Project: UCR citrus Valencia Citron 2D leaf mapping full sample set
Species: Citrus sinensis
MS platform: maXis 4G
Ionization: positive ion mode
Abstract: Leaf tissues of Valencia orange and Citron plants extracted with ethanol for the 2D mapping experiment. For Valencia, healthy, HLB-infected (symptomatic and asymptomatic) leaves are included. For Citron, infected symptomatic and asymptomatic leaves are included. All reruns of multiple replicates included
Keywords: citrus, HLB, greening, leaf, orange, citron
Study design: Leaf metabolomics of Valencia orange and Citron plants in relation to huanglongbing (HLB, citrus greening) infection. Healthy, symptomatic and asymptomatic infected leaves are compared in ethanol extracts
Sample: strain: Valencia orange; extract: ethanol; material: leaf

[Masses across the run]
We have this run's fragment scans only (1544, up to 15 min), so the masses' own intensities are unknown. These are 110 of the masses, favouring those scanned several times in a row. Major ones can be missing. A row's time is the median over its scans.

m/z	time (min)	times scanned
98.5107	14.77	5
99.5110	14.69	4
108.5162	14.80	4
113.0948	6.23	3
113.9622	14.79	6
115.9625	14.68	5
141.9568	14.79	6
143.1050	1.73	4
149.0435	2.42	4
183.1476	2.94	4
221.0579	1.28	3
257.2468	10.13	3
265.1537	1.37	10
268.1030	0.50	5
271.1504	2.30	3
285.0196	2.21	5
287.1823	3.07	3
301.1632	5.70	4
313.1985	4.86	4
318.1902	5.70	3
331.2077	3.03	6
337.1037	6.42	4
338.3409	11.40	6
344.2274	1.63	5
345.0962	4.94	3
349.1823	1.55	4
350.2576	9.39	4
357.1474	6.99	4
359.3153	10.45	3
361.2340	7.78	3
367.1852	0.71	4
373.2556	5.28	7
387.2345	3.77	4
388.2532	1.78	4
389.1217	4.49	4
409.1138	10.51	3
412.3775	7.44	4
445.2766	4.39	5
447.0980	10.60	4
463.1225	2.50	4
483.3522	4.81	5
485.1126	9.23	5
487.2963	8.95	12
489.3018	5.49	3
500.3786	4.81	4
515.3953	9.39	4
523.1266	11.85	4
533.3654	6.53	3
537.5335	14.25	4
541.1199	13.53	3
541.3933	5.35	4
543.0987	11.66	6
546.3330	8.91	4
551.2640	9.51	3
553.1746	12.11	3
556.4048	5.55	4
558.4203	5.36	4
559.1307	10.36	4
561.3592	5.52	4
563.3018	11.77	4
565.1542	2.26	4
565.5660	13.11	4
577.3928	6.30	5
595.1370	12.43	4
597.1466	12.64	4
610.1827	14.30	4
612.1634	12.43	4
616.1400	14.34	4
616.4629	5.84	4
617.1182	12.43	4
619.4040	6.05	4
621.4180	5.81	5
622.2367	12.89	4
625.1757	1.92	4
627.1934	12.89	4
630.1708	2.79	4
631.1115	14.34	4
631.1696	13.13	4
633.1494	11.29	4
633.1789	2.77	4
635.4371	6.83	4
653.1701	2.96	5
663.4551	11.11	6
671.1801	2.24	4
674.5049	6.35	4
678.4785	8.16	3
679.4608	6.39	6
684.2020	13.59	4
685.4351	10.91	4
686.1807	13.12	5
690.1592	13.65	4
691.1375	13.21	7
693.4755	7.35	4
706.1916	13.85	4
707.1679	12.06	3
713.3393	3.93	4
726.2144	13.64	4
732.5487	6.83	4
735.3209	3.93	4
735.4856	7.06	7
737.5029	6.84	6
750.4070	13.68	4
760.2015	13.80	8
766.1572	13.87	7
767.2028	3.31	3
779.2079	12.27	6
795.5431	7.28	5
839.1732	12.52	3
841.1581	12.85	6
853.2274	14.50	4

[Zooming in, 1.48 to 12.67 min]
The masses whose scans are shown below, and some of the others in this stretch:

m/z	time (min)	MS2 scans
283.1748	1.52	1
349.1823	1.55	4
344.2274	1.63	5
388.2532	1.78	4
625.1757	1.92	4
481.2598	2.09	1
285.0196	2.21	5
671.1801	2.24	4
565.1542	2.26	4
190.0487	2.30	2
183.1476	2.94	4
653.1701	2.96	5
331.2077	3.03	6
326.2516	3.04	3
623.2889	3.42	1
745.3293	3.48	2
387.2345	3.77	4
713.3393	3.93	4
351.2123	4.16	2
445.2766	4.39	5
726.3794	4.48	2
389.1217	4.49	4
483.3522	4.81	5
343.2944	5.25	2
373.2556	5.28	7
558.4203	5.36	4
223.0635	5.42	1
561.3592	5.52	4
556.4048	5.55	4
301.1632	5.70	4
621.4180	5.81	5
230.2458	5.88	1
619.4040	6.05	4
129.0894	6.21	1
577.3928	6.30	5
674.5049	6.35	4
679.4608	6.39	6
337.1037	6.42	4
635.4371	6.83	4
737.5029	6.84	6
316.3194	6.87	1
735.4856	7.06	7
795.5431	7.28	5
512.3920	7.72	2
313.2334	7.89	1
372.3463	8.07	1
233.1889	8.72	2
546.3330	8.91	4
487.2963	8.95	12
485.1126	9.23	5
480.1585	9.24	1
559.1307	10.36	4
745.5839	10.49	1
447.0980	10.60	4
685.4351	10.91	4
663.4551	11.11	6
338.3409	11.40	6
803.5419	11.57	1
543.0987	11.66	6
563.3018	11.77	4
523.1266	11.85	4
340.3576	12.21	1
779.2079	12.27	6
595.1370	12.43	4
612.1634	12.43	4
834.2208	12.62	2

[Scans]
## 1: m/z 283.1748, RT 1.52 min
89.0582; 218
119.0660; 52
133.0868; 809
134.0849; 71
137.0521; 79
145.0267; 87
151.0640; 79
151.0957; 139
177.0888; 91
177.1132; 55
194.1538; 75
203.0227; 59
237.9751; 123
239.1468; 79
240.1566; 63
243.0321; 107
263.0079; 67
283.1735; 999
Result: [M+H]+ of C12H26O7; a weak lead is Hexaethylene glycol, OCCOCCOCCOCCOCCOCCO or something close to it.
Fragment ions:
- 283.1735: C12H27O7+ precursor
- 239.1468: C10H23O6+
- 151.0957: C6H15O4+
- 133.0868: C6H13O3+
- 89.0582: C4H9O2+
Ranked candidates for C12H26O7 [M+H]+:
- Hexaethylene glycol, OCCOCCOCCOCCOCCOCCO 0.33
- not listed 0.67

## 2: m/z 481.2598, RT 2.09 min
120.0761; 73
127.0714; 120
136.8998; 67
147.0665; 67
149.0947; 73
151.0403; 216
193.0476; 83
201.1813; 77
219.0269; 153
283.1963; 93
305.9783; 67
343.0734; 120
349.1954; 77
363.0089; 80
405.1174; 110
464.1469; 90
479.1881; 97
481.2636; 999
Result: Best ion formula, uncertain: C20H42NaO11+. Another ion of the same compound would help confirm this.

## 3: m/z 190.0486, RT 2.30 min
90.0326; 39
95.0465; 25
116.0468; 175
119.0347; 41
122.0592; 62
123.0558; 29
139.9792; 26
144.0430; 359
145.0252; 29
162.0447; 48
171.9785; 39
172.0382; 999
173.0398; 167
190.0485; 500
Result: Likely Kynurenic acid, O=C(O)c1cc(=O)c2ccccc2[nH]1 (C10H7NO3, [M+H]+).
Fragment ions:
- 190.0485: C10H8NO3+ precursor
- 172.0382: C10H6NO2+
- 144.0430: C9H6NO+
Ranked candidates for C10H7NO3 [M+H]+:
- Kynurenic acid, O=C(O)c1cc(=O)c2ccccc2[nH]1 0.74
- 8-hydroxy-2-quinolinecarboxylic acid, O=C(O)c1ccc2cccc(O)c2n1 0.04
- not listed 0.22

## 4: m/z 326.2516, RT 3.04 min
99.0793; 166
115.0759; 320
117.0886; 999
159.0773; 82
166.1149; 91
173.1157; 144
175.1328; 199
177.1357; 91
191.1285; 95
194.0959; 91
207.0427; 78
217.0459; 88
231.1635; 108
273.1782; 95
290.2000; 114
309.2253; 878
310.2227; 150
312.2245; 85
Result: Best ion formula, uncertain: C15H36NO6+. A better scan would help confirm this.
Fragment ions:
- 310.2227: C14H32NO6+
- 309.2253: C15H33O6+
- 175.1328: C9H19O3+
- 173.1157: C9H17O3+
- 115.0759: C6H11O2+
- 99.0793: C6H11O+

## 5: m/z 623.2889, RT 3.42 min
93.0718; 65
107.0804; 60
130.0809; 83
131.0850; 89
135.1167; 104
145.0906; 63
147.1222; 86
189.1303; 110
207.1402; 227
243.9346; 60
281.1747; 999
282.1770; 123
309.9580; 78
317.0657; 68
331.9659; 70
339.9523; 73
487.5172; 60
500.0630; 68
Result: Low-mass fragments fit 135.1167 C10H15+, 131.0850 C10H11+, 107.0804 C3H11N2O2+.

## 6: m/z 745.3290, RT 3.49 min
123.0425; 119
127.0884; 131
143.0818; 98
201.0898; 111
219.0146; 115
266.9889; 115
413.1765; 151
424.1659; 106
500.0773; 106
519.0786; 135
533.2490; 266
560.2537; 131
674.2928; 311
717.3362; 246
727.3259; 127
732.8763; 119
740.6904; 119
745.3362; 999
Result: Losses from the precursor: CO to 717.3362. Candidate ion formulas, none certain: C42H53N2O6S2+, score 0.10.

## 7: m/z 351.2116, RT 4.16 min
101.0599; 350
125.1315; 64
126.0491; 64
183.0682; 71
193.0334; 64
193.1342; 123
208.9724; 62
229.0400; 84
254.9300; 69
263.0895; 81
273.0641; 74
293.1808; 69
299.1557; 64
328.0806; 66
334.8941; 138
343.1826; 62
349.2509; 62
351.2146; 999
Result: Low-mass fragments fit 125.1315 C9H17+.

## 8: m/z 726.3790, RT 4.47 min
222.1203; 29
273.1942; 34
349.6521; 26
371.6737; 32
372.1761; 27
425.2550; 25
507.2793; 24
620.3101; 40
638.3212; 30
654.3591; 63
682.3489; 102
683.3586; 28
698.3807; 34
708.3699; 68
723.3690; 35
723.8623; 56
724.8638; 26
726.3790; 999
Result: Best ion formula, uncertain: C34H53N7NaO9+.
Fragment ions:
- 726.3790: C34H53N7NaO9+ precursor
- 708.3699: C34H51N7NaO8+
- 698.3807: C33H53N7NaO8+

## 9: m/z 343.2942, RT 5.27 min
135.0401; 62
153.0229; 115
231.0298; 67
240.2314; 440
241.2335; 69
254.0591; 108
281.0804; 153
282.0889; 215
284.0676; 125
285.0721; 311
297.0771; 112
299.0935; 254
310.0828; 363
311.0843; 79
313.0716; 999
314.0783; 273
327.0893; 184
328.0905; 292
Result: Composition C19H39N2O3+; not identified further. Much of the strong signal is not assigned to this ion.

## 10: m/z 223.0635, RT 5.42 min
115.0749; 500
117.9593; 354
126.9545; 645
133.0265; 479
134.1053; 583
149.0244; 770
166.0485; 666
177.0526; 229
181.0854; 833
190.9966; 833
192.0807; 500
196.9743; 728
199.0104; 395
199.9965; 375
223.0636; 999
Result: Reads as metal adduct ion. A better scan would help confirm this.

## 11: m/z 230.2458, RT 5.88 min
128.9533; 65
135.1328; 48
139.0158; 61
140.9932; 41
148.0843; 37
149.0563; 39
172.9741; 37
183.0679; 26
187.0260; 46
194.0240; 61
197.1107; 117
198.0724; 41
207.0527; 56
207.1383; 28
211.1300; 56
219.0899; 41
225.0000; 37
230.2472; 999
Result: Best ion formula, uncertain: C14H32NO+. A better scan would help confirm this.

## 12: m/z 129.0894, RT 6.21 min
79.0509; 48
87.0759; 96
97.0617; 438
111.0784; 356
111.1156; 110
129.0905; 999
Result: Losses from the precursor: H2O to 111.0784.

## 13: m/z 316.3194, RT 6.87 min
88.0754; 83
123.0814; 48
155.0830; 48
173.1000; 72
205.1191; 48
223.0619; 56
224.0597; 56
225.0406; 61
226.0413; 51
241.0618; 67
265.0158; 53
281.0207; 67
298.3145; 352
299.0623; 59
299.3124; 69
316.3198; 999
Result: Low-mass fragments fit 88.0754 C4H10NO+.

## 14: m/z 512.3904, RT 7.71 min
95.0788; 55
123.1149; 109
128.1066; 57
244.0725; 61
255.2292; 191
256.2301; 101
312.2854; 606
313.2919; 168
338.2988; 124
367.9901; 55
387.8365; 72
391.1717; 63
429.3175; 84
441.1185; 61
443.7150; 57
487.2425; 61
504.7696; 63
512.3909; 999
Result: Best ion formula, uncertain: C29H54NO6+. A better scan would help confirm this.

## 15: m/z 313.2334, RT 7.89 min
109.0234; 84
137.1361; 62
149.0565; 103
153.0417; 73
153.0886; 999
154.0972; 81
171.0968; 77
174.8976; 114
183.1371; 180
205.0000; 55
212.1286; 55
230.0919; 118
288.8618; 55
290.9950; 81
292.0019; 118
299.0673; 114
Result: Tentatively Luperox 101, CC(C)(C)OOC(C)(C)CCC(C)(C)OOC(C)(C)C (C16H34O4, [M+Na]+). Another ion of the same compound would help confirm this.
Fragment ions:
- 153.0886: C7H14NaO2+

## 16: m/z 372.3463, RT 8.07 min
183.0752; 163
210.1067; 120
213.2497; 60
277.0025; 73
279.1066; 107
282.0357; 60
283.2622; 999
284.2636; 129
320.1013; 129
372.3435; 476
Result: Best ion formula, uncertain: C22H46NO3+.
Fragment ions:
- 372.3435: C22H46NO3+ precursor
- 283.2622: C18H35O2+

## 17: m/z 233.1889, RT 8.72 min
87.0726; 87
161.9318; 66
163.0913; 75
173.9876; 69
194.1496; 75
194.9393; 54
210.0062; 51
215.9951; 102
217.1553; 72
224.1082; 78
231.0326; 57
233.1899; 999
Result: Best ion formula, uncertain: C16H25O+. A better scan would help confirm this.

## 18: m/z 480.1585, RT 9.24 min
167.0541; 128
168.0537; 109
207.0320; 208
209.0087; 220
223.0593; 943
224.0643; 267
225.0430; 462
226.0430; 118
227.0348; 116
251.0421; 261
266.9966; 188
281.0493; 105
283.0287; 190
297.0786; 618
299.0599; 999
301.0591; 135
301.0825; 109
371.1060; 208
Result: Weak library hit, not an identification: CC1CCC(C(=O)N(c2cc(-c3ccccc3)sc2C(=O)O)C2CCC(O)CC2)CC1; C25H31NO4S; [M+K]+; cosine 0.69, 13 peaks.

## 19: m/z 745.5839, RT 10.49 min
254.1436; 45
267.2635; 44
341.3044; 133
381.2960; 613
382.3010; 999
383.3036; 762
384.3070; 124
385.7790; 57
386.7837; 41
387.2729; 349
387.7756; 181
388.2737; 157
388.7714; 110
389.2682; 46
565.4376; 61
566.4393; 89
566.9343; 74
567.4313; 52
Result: Candidate ion formulas, none certain: C41H82N2O7P+, score 0.29.

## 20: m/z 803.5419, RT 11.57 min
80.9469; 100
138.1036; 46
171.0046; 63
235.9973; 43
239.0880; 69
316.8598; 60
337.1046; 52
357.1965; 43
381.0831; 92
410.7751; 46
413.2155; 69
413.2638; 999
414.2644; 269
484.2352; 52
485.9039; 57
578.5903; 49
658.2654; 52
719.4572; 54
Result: Best ion formula, uncertain: C48H76NaO8+.
Fragment ions:
- 413.2638: C24H38NaO4+
- 239.0880: C10H16NaO5+

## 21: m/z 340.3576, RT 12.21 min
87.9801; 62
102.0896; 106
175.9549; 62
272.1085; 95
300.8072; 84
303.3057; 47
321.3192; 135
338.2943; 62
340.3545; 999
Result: Best ion formula, uncertain: C22H46NO+. A better scan would help confirm this.

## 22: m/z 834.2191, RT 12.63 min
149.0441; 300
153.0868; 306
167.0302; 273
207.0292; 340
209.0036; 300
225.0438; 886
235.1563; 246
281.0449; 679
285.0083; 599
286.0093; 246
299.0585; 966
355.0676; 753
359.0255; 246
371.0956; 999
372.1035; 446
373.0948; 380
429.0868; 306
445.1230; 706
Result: Reads as siloxane background ion. A better scan would help confirm this.

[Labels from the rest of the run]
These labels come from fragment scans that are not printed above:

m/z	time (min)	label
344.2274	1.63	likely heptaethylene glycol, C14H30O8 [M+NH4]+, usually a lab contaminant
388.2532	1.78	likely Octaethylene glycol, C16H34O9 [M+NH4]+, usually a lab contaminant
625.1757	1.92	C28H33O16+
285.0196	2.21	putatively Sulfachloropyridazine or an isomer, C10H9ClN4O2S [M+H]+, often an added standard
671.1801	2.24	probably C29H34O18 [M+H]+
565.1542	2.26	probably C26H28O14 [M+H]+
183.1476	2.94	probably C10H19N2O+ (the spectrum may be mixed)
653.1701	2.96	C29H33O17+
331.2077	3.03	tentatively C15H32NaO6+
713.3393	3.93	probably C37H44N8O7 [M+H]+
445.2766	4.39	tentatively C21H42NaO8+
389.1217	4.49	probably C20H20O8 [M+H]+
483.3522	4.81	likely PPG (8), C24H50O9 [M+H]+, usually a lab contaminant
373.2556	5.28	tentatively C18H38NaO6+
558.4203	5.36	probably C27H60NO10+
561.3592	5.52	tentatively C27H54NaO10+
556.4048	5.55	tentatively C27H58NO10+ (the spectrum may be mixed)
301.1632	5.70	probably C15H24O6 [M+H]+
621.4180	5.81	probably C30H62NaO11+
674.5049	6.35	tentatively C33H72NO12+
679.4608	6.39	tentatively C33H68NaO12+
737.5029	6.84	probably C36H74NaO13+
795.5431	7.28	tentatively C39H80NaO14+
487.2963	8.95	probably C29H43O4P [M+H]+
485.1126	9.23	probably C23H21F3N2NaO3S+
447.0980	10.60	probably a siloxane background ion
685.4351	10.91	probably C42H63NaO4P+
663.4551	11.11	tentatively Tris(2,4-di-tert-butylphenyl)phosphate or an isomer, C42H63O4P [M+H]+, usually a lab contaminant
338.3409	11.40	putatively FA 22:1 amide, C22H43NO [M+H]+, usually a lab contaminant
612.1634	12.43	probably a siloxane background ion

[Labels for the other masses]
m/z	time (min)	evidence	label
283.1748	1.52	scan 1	tentatively Hexaethylene glycol or an isomer, C12H26O7 [M+H]+, usually a lab contaminant
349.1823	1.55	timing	probably [M+Na]+ of the molecule that gives 344.2274 (likely heptaethylene glycol), usually a lab contaminant
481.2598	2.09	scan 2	tentatively C20H42NaO11+
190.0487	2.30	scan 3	likely Kynurenic acid, C10H7NO3 [M+H]+
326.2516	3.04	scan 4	tentatively C15H36NO6+
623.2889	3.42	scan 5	unknown
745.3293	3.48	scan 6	unknown
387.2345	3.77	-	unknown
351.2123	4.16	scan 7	unknown
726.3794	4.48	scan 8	tentatively C34H53N7NaO9+
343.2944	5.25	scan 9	probably C19H39N2O3+ (the spectrum may be mixed)
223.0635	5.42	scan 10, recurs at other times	probably a metal adduct ion (perhaps background, or a peak's tail)
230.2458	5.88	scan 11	tentatively C14H32NO+
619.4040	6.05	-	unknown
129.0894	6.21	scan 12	unknown
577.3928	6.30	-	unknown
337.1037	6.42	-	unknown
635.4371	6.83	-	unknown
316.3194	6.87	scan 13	unknown
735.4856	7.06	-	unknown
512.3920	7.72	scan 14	tentatively C29H54NO6+
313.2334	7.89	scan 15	tentatively Luperox 101, C16H34O4 [M+Na]+, usually a lab contaminant
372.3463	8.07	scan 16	tentatively C22H46NO3+
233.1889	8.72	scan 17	tentatively C16H25O+
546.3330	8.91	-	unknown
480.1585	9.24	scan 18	unknown
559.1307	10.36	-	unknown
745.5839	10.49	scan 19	unknown
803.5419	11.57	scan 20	tentatively C48H76NaO8+
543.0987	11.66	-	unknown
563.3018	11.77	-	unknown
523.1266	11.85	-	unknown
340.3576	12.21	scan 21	tentatively C22H46NO+
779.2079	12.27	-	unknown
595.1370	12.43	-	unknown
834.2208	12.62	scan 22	probably a siloxane background ion

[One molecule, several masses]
- At 1.63 min, 2 masses probably come from one molecule, likely heptaethylene glycol (C14H30O8), usually a lab contaminant: 344.2274 [M+NH4]+ and 349.1823 [M+Na]+.